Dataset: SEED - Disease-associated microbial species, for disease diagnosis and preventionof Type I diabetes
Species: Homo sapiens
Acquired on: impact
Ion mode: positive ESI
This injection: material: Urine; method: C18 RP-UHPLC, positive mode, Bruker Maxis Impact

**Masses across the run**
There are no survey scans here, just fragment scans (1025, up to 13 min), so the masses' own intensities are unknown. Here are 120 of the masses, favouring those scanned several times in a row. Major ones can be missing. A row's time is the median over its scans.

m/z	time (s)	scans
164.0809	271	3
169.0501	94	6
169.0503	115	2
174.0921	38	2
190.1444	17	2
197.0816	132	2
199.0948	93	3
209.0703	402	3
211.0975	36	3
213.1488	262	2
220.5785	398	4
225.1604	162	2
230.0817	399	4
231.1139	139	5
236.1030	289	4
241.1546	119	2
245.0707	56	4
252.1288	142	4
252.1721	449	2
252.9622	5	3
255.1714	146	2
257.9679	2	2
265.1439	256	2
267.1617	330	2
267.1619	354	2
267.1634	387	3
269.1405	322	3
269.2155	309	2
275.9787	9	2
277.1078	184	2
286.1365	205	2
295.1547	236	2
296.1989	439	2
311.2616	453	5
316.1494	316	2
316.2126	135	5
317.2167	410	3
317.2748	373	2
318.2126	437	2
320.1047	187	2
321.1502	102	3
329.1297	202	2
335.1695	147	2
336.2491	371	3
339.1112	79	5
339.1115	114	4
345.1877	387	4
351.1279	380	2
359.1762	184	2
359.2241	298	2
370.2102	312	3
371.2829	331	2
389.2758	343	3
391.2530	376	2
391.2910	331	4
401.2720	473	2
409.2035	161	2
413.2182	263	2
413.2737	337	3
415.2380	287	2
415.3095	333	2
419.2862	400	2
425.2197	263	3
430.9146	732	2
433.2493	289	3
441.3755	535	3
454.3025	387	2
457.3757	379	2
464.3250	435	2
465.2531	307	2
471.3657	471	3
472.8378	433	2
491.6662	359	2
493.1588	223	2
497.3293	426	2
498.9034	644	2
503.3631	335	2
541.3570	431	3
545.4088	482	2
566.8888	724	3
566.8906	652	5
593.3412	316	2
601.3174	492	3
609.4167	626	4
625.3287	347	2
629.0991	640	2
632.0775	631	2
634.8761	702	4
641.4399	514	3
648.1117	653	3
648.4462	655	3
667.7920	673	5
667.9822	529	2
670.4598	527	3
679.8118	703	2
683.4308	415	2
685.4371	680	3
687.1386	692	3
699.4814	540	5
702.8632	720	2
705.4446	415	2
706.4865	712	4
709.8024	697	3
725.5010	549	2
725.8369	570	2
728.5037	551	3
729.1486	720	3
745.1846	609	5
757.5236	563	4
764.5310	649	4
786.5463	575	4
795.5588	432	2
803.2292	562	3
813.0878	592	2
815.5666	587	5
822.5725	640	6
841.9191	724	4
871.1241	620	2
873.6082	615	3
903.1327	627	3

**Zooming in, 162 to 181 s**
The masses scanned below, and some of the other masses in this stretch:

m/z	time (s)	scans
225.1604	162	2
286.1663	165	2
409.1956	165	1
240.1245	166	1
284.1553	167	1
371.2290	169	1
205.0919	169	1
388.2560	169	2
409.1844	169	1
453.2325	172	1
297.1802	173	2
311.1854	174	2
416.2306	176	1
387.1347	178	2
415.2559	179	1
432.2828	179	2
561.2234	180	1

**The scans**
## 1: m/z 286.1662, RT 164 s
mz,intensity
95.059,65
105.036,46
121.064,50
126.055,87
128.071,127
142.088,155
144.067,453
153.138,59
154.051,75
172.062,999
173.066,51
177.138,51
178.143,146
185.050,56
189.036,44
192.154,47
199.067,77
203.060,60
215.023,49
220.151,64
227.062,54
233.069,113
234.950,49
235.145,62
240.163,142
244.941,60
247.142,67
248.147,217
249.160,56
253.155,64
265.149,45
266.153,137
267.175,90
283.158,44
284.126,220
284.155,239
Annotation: C14H24NO5+; most likely C14H23NO5 as [M+H]+. No structure assigned. Likely class: Carboxylic acids and derivatives. This scan alone may not settle the call.
Annotated peaks:
- 121.064 = C8H9O+
- 126.055 = C6H8NO2+
- 128.071 = C6H10NO2+
- 142.088 = C7H12NO2+
- 144.067 = C6H10NO3+
- 154.051 = C7H8NO3+
- 172.062 = C7H10NO4+
- 178.143 = C8H20NO3+
- 248.147 = C11H22NO5+ (loss of C3H2)

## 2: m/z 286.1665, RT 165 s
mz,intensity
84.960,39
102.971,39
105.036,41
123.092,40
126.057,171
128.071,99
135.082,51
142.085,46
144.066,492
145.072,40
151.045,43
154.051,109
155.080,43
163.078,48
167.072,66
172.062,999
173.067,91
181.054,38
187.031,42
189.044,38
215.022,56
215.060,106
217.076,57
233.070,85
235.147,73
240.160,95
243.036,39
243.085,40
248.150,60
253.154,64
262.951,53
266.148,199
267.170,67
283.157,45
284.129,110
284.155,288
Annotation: C14H24NO5+; most likely C14H23NO5 as [M+H]+. No structure assigned. This scan alone may not settle the call.
Annotated peaks:
- 128.071 = C6H10NO2+
- 135.082 = C9H11O+
- 142.085 = C7H12NO2+
- 144.066 = C6H10NO3+
- 154.051 = C7H8NO3+
- 167.072 = C9H11O3+
- 172.062 = C7H10NO4+
- 240.160 = C13H22NO3+ (loss of CH2O2)
- 248.150 = C11H22NO5+ (loss of C3H2)

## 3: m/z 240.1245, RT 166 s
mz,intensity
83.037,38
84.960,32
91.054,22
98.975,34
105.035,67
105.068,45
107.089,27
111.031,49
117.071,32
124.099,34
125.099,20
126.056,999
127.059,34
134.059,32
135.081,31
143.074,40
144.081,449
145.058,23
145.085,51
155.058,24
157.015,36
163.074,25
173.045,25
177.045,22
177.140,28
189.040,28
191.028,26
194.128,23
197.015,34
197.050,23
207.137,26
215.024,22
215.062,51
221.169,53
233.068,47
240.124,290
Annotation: Tentative composition C12H18NO4+.
Annotated peaks:
- 105.035 = C7H5O+
- 105.068 = C8H9+
- 126.056 = C6H8NO2+
- 144.081 = C10H10N+
- 240.124 = C12H18NO4+ precursor
Candidates for C12H17NO4 [M+H]+, with the chance of each:
- 0.20 6-(4-hydroxy-2-methyl-6-oxo-1-pyridinyl)hexanoic acid, Cc1cc(O)cc(=O)n1CCCCCC(=O)O
- 0.80 other

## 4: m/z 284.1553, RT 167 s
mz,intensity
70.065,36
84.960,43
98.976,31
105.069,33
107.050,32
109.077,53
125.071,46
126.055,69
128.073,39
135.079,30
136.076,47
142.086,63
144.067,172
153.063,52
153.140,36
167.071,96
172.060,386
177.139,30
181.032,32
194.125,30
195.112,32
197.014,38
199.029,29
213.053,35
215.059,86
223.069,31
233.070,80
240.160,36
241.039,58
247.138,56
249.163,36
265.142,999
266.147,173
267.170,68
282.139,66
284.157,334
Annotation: Tentative composition C13H24NaO5+. What was isolated is the M+1 isotope of that ion.

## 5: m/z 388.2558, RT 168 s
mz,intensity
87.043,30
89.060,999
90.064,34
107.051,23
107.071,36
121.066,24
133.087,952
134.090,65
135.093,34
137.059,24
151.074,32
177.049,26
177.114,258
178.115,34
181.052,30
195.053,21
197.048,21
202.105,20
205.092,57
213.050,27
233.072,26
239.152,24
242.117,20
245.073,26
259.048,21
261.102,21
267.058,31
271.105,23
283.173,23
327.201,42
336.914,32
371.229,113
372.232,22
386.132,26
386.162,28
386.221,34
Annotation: Likely Octaethylene glycol, OCCOCCOCCOCCOCCOCCOCCOCCO (C16H34O9, [M+NH4]+). Likely class: Organooxygen compounds.
Annotated peaks:
- 89.060 = C4H9O2+
- 133.087 = C6H13O3+
- 177.114 = C8H17O4+
- 327.201 = C14H31O8+ (loss of C2H7NO)
- 371.229 = C16H35O9+ (loss of NH3)
Candidates for C16H34O9 [M+NH4]+, with the chance of each:
- 0.86 Octaethylene glycol, OCCOCCOCCOCCOCCOCCOCCOCCO
- 0.14 other

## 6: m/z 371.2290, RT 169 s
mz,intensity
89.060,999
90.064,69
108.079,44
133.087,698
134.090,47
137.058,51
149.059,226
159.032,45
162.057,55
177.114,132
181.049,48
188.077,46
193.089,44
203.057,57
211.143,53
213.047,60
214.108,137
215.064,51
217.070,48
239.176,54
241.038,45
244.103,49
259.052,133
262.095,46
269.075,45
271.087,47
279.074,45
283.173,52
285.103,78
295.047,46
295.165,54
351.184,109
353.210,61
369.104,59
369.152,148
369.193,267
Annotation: Comes out with scan 5, and the two masses fit one molecule, C16H34O9, as [M+NH4]+ there and [M+H]+ here. [M+H]+ of C16H34O9; best candidate, uncertain: Octaethylene glycol, OCCOCCOCCOCCOCCOCCOCCOCCO. This scan alone may not settle the call.
Annotated peaks:
- 89.060 = C4H9O2+
- 133.087 = C6H13O3+
- 137.058 = C8H9O2+
- 149.059 = C9H9O2+
- 177.114 = C8H17O4+
- 181.049 = C9H9O4+
- 203.057 = C8H11O6+
- 283.173 = C12H27O7+ (loss of C4H8O2)
Candidates for C16H34O9 [M+H]+, with the chance of each:
- 0.64 Octaethylene glycol, OCCOCCOCCOCCOCCOCCOCCOCCO
- 0.36 other

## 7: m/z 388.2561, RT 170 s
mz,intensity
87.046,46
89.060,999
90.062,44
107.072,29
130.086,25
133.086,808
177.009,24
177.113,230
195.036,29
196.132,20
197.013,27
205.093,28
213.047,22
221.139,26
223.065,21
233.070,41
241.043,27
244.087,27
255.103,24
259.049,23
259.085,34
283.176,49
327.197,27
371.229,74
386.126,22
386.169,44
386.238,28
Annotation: Likely Octaethylene glycol, OCCOCCOCCOCCOCCOCCOCCOCCO (C16H34O9, [M+NH4]+). Likely class: Organooxygen compounds.
Annotated peaks:
- 87.046 = C4H7O2+
- 89.060 = C4H9O2+
- 133.086 = C6H13O3+
- 177.113 = C8H17O4+
- 283.176 = C12H27O7+
- 371.229 = C16H35O9+ (loss of NH3)
Candidates for C16H34O9 [M+NH4]+, with the chance of each:
- 0.86 Octaethylene glycol, OCCOCCOCCOCCOCCOCCOCCOCCO
- 0.14 other

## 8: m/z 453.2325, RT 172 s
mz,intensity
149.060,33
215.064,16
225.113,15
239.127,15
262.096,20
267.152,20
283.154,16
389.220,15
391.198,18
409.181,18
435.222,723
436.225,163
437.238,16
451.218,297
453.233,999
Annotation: Ranked ion formulas (unconfirmed): C25H33N4O2S+, score 0.27. Losses from the precursor: H2O to 435.222.

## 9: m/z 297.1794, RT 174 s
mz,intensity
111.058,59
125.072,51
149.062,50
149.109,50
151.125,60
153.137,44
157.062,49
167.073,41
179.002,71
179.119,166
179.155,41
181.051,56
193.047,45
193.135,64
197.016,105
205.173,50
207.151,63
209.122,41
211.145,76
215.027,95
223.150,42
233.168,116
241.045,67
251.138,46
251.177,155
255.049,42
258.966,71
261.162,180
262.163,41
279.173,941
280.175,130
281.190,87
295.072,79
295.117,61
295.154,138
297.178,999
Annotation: C15H25N2O4+; most likely C15H24N2O4 as [M+H]+. No structure assigned. This scan alone may not settle the call.
Annotated peaks:
- 125.072 = C6H9N2O+
- 149.109 = C9H13N2+
- 151.125 = C9H15N2+
- 153.137 = C9H17N2+
- 157.062 = C6H9N2O3+
- 179.119 = C10H15N2O+
- 179.155 = C11H19N2+
- 181.051 = C9H9O4+
- 193.135 = C11H17N2O+
- 207.151 = C12H19N2O+ (loss of C3H6O3)
- 211.145 = C11H19N2O2+ (loss of C4H6O2)
- 233.168 = C14H21N2O+ (loss of CH2O2 + H2O)
- 251.138 = C13H19N2O3+ (loss of C2H6O)
- 251.177 = C14H23N2O2+ (loss of CH2O2)
- 261.162 = C15H21N2O2+ (loss of 2 H2O)
- 279.173 = C15H23N2O3+ (loss of H2O)
- 297.178 = C15H25N2O4+ precursor
Candidates for C15H24N2O4 [M+H]+, with the chance of each:
- 0.22 CC1CCC2C(C)C(=O)N(N)C3OC4(C)CCC1C23OO4
- 0.78 other

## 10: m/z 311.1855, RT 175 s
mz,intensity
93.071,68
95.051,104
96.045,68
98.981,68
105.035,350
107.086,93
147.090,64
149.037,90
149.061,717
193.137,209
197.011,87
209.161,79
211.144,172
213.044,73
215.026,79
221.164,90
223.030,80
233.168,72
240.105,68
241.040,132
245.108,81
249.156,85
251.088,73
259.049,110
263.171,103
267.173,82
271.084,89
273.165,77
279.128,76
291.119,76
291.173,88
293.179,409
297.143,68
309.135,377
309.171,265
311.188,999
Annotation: Tentative composition C17H27O5+. This ion alone may not settle the call.

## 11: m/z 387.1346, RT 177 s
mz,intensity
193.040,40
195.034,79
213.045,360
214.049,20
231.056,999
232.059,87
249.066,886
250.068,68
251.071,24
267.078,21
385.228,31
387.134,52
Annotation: Ranked ion formulas (unconfirmed): C20H20FN2O5+, score 0.09.

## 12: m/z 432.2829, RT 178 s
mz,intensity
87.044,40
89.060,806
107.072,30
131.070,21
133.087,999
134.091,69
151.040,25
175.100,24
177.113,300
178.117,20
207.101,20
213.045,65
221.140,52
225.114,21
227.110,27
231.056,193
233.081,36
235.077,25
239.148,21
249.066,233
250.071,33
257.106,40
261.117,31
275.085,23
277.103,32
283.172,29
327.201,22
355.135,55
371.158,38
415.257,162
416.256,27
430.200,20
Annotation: Likely Nonaethylene glycol, OCCOCCOCCOCCOCCOCCOCCOCCOCCO (C18H38O10, [M+NH4]+). Likely class: Organooxygen compounds.
Annotated peaks:
- 87.044 = C4H7O2+
- 89.060 = C4H9O2+
- 133.087 = C6H13O3+
- 177.113 = C8H17O4+
- 221.140 = C10H21O5+
- 415.257 = C18H39O10+ (loss of NH3)
Candidates for C18H38O10 [M+NH4]+, with the chance of each:
- 0.87 Nonaethylene glycol, OCCOCCOCCOCCOCCOCCOCCOCCOCCO
- 0.13 other

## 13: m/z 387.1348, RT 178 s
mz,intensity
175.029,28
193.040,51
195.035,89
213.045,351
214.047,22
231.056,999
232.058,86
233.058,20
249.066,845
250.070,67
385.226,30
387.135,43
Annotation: Ranked ion formulas (unconfirmed): C20H20FN2O5+, score 0.09.

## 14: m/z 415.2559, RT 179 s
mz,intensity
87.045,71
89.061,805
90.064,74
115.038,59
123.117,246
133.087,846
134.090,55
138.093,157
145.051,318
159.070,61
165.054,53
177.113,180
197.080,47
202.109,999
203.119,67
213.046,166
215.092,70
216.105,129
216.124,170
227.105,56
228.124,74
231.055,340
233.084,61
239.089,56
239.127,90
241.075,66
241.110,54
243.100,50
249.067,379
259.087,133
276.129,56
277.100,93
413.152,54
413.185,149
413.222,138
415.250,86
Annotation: Appears at about the same time as scan 12, and together they fit one molecule, C18H38O10, as [M+NH4]+ there and [M+H]+ here. The ion is then C18H39O10+.

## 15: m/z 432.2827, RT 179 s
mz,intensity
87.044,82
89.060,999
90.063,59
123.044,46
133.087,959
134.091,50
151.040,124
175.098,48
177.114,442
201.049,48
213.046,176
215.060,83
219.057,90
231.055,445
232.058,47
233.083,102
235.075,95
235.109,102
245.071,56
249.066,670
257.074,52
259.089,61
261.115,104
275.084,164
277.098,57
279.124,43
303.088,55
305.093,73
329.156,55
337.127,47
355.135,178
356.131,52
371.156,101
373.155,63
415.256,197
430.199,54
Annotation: Likely Nonaethylene glycol, OCCOCCOCCOCCOCCOCCOCCOCCOCCO (C18H38O10, [M+NH4]+).
Annotated peaks:
- 87.044 = C4H7O2+
- 89.060 = C4H9O2+
- 123.044 = C7H7O2+
- 133.087 = C6H13O3+
- 151.040 = C8H7O3+
- 175.098 = C8H15O4+
- 177.114 = C8H17O4+
- 415.256 = C18H39O10+ (loss of NH3)
Candidates for C18H38O10 [M+NH4]+, with the chance of each:
- 0.84 Nonaethylene glycol, OCCOCCOCCOCCOCCOCCOCCOCCOCCO
- 0.16 other

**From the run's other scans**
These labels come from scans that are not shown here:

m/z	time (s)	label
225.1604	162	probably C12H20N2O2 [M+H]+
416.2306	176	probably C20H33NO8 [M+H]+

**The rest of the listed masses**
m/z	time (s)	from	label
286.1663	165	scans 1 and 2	probably C14H23NO5 [M+H]+
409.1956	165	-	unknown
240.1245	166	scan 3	tentatively C12H18NO4+
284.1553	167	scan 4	perhaps an isotope peak of C13H24NaO5+
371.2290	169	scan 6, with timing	probably [M+H]+ of the molecule that gives 388.2560 (likely Octaethylene glycol), usually a lab contaminant
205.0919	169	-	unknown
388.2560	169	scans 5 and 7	likely Octaethylene glycol, C16H34O9 [M+NH4]+, usually a lab contaminant
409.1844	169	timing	probably [M+K]+ of the molecule that gives 388.2560 (likely Octaethylene glycol), usually a lab contaminant
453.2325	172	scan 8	unknown
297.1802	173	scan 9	probably C15H24N2O4 [M+H]+
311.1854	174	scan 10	tentatively C17H27O5+
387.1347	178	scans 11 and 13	unknown
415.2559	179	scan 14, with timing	probably [M+H]+ of the molecule that gives 432.2828 (likely Nonaethylene glycol), usually a lab contaminant
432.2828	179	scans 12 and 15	likely Nonaethylene glycol, C18H38O10 [M+NH4]+, usually a lab contaminant
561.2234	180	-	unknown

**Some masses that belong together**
- At 169 s, 3 masses probably come from one molecule, likely Octaethylene glycol (C16H34O9), usually a lab contaminant: 388.2560 [M+NH4]+, 371.2290 [M+H]+ and 409.1844 [M+K]+.
- At 179 s, 2 masses probably come from one molecule, likely Nonaethylene glycol (C18H38O10), usually a lab contaminant: 432.2828 [M+NH4]+ and 415.2559 [M+H]+.